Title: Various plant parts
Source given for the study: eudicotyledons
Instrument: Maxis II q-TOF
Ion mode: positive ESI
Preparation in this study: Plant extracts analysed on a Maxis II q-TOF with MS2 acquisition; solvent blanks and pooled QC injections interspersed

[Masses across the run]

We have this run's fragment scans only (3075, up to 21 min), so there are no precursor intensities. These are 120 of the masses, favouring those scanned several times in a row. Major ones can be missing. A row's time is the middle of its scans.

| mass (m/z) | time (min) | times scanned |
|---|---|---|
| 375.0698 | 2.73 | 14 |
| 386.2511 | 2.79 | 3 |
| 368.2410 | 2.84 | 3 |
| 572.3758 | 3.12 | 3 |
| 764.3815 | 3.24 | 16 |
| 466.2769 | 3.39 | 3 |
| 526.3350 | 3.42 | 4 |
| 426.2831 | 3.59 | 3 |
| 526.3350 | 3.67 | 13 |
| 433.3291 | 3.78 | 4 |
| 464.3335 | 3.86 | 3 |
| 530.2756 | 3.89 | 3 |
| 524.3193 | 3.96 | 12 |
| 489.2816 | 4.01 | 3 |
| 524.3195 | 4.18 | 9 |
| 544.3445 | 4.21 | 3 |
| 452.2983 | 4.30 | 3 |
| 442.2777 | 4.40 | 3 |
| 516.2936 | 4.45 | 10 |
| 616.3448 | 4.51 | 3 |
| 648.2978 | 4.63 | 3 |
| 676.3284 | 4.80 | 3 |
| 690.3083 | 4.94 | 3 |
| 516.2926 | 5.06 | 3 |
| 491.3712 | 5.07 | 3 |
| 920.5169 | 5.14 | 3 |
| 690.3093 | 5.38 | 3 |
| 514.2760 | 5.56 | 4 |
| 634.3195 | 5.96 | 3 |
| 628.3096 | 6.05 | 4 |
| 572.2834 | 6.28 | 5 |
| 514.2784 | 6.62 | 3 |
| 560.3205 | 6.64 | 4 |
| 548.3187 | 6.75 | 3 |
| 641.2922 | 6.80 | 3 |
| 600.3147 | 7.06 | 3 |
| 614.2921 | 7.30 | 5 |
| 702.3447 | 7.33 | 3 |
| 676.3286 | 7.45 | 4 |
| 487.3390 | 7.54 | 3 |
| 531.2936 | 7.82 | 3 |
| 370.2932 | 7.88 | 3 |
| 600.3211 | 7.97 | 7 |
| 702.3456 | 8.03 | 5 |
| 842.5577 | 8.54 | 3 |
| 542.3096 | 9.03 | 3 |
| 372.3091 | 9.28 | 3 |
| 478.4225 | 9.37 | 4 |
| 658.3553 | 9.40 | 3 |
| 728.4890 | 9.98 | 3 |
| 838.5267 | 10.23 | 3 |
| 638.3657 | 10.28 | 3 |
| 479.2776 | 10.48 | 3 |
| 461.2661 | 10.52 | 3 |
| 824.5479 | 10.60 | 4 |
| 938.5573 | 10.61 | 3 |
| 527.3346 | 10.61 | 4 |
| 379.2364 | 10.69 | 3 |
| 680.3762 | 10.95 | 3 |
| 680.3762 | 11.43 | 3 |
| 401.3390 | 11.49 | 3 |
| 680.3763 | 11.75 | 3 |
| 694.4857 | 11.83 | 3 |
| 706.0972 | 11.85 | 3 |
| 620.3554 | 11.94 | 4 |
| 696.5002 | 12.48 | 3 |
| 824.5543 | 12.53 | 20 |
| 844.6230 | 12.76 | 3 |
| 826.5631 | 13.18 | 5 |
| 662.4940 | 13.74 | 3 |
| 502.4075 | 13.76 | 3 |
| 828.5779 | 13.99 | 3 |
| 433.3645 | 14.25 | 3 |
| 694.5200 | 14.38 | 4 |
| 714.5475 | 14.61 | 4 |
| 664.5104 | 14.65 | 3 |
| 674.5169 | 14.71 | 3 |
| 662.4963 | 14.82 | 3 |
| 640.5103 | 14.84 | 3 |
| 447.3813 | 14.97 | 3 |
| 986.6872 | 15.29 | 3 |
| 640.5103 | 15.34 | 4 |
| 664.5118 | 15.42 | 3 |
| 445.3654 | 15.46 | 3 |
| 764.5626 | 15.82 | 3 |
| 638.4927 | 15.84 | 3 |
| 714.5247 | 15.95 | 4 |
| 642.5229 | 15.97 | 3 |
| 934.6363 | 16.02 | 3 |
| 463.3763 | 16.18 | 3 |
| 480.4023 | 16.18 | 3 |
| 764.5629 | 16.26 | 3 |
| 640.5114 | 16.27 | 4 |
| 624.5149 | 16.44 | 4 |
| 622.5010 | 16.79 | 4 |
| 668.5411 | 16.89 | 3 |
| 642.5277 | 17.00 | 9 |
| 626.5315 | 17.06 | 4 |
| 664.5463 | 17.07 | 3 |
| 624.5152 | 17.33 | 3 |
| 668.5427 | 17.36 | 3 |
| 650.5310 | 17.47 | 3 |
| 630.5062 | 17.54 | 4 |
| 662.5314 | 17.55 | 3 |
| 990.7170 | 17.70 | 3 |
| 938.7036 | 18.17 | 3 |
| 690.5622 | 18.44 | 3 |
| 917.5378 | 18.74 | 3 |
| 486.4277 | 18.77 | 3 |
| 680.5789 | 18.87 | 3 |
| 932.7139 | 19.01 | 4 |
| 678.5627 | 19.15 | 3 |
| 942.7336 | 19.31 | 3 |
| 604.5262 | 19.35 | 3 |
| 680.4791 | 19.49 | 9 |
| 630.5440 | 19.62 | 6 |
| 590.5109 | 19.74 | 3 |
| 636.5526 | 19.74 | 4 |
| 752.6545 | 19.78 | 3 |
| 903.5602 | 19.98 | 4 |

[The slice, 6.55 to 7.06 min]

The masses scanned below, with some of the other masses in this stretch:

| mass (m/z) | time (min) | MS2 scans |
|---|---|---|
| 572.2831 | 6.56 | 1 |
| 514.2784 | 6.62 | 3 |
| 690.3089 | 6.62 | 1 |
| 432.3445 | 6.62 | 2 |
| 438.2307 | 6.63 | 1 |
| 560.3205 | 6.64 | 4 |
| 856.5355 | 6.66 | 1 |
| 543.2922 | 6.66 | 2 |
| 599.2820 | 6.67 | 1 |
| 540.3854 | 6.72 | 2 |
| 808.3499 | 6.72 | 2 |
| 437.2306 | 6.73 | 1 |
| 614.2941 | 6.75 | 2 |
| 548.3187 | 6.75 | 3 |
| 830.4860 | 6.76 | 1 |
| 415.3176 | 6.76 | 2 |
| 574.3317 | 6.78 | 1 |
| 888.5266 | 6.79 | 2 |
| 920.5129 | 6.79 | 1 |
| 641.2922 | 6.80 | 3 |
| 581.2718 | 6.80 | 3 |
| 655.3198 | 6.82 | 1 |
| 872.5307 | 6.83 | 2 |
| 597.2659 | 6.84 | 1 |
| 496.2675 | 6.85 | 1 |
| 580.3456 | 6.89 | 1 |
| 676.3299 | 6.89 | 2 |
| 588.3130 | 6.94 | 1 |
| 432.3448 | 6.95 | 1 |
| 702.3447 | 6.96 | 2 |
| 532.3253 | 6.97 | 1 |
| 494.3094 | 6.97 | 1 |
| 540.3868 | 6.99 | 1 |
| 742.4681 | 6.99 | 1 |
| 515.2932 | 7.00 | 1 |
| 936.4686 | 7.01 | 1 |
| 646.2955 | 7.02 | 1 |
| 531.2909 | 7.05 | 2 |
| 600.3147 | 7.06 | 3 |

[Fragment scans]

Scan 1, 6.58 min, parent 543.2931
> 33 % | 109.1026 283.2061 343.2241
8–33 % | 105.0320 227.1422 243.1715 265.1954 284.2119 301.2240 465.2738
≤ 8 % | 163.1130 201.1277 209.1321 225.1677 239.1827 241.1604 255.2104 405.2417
Tentative composition C31H43O8+. (p = 0.57).
Peak formulas, by exact mass:
201.1277 C14H17O+
209.1321 C16H17+
227.1422 C16H19O+
255.2104 C19H27+
265.1954 C20H25+
283.2061 C20H27O+
343.2241 C22H31O3+
405.2417 C27H33O3+

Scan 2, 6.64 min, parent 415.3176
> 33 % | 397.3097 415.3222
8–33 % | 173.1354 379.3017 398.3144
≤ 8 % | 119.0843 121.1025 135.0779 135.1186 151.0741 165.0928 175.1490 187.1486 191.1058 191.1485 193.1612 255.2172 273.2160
Composition C27H43O3+; not identified further.

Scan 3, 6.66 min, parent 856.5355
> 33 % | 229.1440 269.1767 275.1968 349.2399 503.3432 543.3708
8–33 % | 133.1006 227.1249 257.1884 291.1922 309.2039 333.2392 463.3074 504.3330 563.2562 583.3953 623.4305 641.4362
Not annotated.

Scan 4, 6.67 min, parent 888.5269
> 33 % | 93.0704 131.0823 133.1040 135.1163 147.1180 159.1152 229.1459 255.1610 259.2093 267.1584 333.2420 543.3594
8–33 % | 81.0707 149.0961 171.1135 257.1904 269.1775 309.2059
Tentative composition C45H78NO16+. (p = 0.54).
Peak formulas, by exact mass:
93.0704 C7H9+
149.0961 C10H13O+
229.1459 C15H19NO+•
255.1610 C17H21NO+•
257.1904 C18H25O+
267.1584 C15H23O4+
269.1775 C18H23NO+•
309.2059 C18H29O4+
333.2420 C21H33O3+

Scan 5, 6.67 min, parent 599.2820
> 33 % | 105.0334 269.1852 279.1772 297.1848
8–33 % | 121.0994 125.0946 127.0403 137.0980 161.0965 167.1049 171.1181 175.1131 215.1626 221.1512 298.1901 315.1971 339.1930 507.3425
Tentative composition C33H43O10+.

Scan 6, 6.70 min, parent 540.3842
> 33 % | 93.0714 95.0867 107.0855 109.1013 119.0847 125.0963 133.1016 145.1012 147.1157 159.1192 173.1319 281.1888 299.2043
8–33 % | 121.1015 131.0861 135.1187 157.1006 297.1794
Ion C30H54NO7+, likely [M+NH4]+ of C30H50O7; structure open. A better scan would help confirm this. (p = 0.84).
Peak formulas, by exact mass:
107.0855 C8H11+
109.1013 C8H13+
119.0847 C9H11+
125.0963 C8H13O+
131.0861 C10H11+
157.1006 C12H13+
173.1319 C13H17+
281.1888 C20H25O+

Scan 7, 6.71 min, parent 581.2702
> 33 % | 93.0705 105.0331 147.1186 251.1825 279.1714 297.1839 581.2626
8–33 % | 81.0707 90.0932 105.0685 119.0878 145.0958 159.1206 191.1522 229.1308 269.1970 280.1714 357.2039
Low-mass fragments fit 93.0705 C7H9+.

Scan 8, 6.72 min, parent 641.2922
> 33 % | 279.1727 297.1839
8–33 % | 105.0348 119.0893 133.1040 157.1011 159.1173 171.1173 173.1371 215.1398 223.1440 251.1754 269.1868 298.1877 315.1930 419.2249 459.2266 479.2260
Composition C35H45O11+; not identified further. A better scan would help confirm this. (p = 0.95).
Peak formulas, by exact mass:
157.1011 C12H13+
171.1173 C13H15+
279.1727 C20H23O+
297.1839 C20H25O2+
315.1930 C20H27O3+
419.2249 C20H35O9+
479.2260 C25H35O9+

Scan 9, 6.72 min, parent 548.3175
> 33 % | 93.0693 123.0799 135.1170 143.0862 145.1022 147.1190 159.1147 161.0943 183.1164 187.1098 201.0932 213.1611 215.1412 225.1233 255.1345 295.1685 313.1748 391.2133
Tentative composition C30H46NO8+. A better scan would help confirm this.

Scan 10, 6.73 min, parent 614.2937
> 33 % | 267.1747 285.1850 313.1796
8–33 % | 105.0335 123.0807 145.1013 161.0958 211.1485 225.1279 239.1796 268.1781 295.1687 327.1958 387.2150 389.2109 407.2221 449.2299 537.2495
Tentatively C=C1C(OC(C)=O)CC(=O)C(C)(C)C=CC(C)C(=O)C2(OC(C)=O)CC(C)C(OC(=O)c3ccccc3)C2C1OC(C)=O or a related isomer (C33H40O10, [M+NH4]+). (p = 0.51).
Peak formulas, by exact mass:
105.0335 C7H5O+
123.0807 C8H11O+
161.0958 C11H13O+
211.1485 C16H19+
225.1279 C16H17O+
239.1796 C18H23+
267.1747 C19H23O+
285.1850 C19H25O2+
295.1687 C20H23O2+
313.1796 C20H25O3+
327.1958 C21H27O3+
387.2150 C23H31O5+
389.2109 C26H29O3+
407.2221 C26H31O4+
449.2299 C28H33O5+
537.2495 C31H37O8+

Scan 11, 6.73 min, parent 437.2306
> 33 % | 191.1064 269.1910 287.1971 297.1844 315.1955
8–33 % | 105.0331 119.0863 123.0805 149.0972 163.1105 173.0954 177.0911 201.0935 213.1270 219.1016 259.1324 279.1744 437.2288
Low-mass fragments fit 123.0805 C8H11O+.

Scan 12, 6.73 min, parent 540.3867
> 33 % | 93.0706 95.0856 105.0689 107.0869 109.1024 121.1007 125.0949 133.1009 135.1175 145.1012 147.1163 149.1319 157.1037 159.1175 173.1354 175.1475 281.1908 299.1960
Ion C30H54NO7+, likely [M+NH4]+ of C30H50O7; structure open.

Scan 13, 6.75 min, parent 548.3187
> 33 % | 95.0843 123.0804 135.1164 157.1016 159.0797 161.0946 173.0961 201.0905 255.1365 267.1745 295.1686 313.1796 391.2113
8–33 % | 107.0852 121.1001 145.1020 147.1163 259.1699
Tentative composition C30H46NO8+. (p = 0.59).
Peak formulas, by exact mass:
95.0843 C7H11+
107.0852 C8H11+
123.0804 C8H11O+
157.1016 C12H13+
159.0797 C11H11O+
173.0961 C12H13O+
201.0905 C13H13O2+
255.1365 C17H19O2+
259.1699 C17H23O2+
267.1745 C19H23O+
295.1686 C20H23O2+
313.1796 C20H25O3+
391.2113 C22H31O6+

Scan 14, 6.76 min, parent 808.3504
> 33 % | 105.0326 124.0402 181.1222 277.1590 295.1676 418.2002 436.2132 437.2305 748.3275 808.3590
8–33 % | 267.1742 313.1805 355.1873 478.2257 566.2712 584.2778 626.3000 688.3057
Composition C43H54NO14+; not identified further. (p = 0.98).
Peak formulas, by exact mass:
105.0326 C7H5O+
181.1222 C11H17O2+
267.1742 C19H23O+
277.1590 C20H21O+
295.1676 C20H23O2+
313.1805 C20H25O3+
355.1873 C22H27O4+
418.2002 C26H28NO4+
436.2132 C26H30NO5+
437.2305 C27H33O5+
478.2257 C21H36NO11+
566.2712 C32H40NO8+
626.3000 C42H42O5+•
748.3275 C41H50NO12+
808.3590 C43H54NO14+ precursor

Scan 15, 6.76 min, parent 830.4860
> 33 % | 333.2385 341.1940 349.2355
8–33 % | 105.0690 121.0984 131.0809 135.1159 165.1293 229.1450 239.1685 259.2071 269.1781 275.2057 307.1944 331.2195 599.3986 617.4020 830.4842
Low-mass fragments fit 131.0809 C5H11N2O2+, 105.0690 C8H9+.

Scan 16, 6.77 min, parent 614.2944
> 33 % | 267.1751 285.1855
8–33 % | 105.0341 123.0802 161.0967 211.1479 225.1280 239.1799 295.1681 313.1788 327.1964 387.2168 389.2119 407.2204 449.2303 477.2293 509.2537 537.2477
Tentatively C=C1C(OC(C)=O)CC(=O)C(C)(C)C=CC(C)C(=O)C2(OC(C)=O)CC(C)C(OC(=O)c3ccccc3)C2C1OC(C)=O or a related isomer (C33H40O10, [M+NH4]+). (p = 0.51). Likely class: Prenol lipids.
Peak formulas, by exact mass:
105.0341 C7H5O+
123.0802 C8H11O+
211.1479 C16H19+
225.1280 C16H17O+
239.1799 C18H23+
267.1751 C19H23O+
285.1855 C19H25O2+
295.1681 C20H23O2+
313.1788 C20H25O3+
327.1964 C21H27O3+
387.2168 C23H31O5+
389.2119 C26H29O3+
407.2204 C26H31O4+
449.2303 C28H33O5+
477.2293 C32H31NO3+•
509.2537 C30H37O7+
537.2477 C31H37O8+

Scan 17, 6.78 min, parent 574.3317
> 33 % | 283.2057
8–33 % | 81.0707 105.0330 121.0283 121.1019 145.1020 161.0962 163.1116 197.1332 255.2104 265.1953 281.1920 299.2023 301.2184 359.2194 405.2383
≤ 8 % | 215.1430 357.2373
Low-mass fragments fit 163.1116 C11H15O+.

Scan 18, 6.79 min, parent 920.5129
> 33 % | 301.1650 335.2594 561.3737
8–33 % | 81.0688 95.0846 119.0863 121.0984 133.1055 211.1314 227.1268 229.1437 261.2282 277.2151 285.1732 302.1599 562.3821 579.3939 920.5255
Low-mass fragments fit 95.0846 C7H11+, 81.0688 C6H9+.

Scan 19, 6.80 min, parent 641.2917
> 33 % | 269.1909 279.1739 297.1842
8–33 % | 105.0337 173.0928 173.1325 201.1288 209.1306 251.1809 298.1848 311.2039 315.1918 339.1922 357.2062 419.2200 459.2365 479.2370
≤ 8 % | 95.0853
Composition C35H45O11+; not identified further. (p = 0.97).
Peak formulas, by exact mass:
95.0853 C7H11+
105.0337 C7H5O+
173.1325 C13H17+
209.1306 C16H17+
269.1909 C19H25O+
279.1739 C20H23O+
297.1842 C20H25O2+
311.2039 C14H31O7+
357.2062 C22H29O4+
419.2200 C27H31O4+
459.2365 C26H35O7+

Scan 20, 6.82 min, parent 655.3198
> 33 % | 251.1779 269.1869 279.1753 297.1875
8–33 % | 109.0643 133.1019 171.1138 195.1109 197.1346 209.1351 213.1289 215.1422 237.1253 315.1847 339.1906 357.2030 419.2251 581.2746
Composition C35H47N2O10+; not identified further. This ion alone may not settle the call. (p = 0.91).
Peak formulas, by exact mass:
109.0643 C7H9O+
215.1422 C15H19O+
237.1253 C17H17O+
251.1779 C19H23+
269.1869 C14H25N2O3+
279.1753 C20H23O+
315.1847 C22H23N2+
339.1906 C17H27N2O5+
419.2251 C20H35O9+
581.2746 C33H41O9+

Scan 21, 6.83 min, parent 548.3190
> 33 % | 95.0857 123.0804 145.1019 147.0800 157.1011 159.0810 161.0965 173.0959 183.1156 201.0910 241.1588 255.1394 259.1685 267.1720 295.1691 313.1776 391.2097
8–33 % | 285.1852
Tentative composition C30H46NO8+. (p = 0.77).
Peak formulas, by exact mass:
95.0857 C7H11+
123.0804 C8H11O+
147.0800 C10H11O+
157.1011 C12H13+
161.0965 C11H13O+
173.0959 C12H13O+
183.1156 C14H15+
201.0910 C13H13O2+
241.1588 C17H21O+
259.1685 C17H23O2+
267.1720 C19H23O+
285.1852 C19H25O2+
295.1691 C20H23O2+
313.1776 C20H25O3+
391.2097 C22H31O6+

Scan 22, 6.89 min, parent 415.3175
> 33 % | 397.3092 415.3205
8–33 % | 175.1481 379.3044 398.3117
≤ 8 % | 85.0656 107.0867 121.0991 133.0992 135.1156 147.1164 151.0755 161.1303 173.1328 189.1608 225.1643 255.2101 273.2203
Ion C27H43O3+, likely [M+H]+ of C27H42O3; structure open. (p = 0.82).
Peak formulas, by exact mass:
151.0755 C9H11O2+
173.1328 C13H17+
175.1481 C13H19+
225.1643 C17H21+
255.2101 C19H27+
273.2203 C19H29O+
397.3092 C27H41O2+
415.3205 C27H43O3+ precursor

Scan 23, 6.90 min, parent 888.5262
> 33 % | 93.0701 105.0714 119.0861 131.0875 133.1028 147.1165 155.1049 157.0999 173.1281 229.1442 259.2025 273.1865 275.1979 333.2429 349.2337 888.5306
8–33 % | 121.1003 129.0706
Low-mass fragments fit 157.0999 C12H13+, 119.0861 C9H11+, 93.0701 C7H9+.

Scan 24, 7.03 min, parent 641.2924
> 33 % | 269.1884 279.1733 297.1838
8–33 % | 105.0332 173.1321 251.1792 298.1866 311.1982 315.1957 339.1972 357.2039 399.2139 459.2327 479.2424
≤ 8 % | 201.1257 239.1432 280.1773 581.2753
Composition C35H45O11+; not identified further. (p = 0.97).
Peak formulas, by exact mass:
105.0332 C7H5O+
173.1321 C13H17+
201.1257 C14H17O+
239.1432 C17H19O+
251.1792 C19H23+
269.1884 C19H25O+
279.1733 C20H23O+
297.1838 C20H25O2+
311.1982 C21H27O2+
315.1957 C20H27O3+
357.2039 C22H29O4+
399.2139 C24H31O5+
459.2327 C33H31O2+
479.2424 C29H35O6+
581.2753 C33H41O9+

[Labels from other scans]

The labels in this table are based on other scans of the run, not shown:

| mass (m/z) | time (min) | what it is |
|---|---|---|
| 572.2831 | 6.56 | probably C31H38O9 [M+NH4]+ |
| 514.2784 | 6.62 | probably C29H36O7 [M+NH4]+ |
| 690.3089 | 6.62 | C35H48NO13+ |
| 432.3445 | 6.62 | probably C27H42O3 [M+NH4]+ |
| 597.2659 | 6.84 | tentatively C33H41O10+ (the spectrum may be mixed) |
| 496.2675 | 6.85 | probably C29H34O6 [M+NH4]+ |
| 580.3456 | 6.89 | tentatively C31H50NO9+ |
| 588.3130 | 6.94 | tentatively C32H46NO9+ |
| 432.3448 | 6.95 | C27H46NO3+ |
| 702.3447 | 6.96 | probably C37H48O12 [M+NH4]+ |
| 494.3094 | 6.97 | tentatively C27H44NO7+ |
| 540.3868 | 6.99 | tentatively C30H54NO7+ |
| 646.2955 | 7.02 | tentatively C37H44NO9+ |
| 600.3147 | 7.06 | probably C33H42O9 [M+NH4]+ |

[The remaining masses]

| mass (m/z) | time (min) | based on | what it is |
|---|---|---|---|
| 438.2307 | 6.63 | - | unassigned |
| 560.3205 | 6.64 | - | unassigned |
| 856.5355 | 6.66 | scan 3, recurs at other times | unassigned (perhaps background, or a peak's tail) |
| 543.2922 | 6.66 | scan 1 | tentatively C31H43O8+ |
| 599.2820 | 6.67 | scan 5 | tentatively C33H43O10+ |
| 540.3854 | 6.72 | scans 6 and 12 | probably C30H50O7 [M+NH4]+ |
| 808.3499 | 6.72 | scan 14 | C43H54NO14+ |
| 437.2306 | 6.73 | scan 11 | unassigned |
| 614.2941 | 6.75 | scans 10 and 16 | tentatively C=C1C(OC(C)=O)CC(=O)C(C)(C)C=CC(C)C(=O)C2(OC(C)=O)CC(C)C(OC(=O)c3ccccc3)C2C1OC(C)=O or an isomer, C33H40O10 [M+NH4]+ |
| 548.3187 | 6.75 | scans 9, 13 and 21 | tentatively C30H46NO8+ |
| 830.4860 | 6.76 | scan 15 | unassigned |
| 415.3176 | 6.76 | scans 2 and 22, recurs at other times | probably C27H42O3 [M+H]+ (perhaps background, or a peak's tail) |
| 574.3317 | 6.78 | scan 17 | unassigned |
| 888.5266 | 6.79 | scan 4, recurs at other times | tentatively C45H78NO16+ (perhaps background, or a peak's tail) |
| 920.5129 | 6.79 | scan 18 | unassigned |
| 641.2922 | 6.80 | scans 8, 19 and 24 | probably C35H45O11+ |
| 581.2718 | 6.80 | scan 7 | unassigned |
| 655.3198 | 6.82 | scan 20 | probably C35H47N2O10+ |
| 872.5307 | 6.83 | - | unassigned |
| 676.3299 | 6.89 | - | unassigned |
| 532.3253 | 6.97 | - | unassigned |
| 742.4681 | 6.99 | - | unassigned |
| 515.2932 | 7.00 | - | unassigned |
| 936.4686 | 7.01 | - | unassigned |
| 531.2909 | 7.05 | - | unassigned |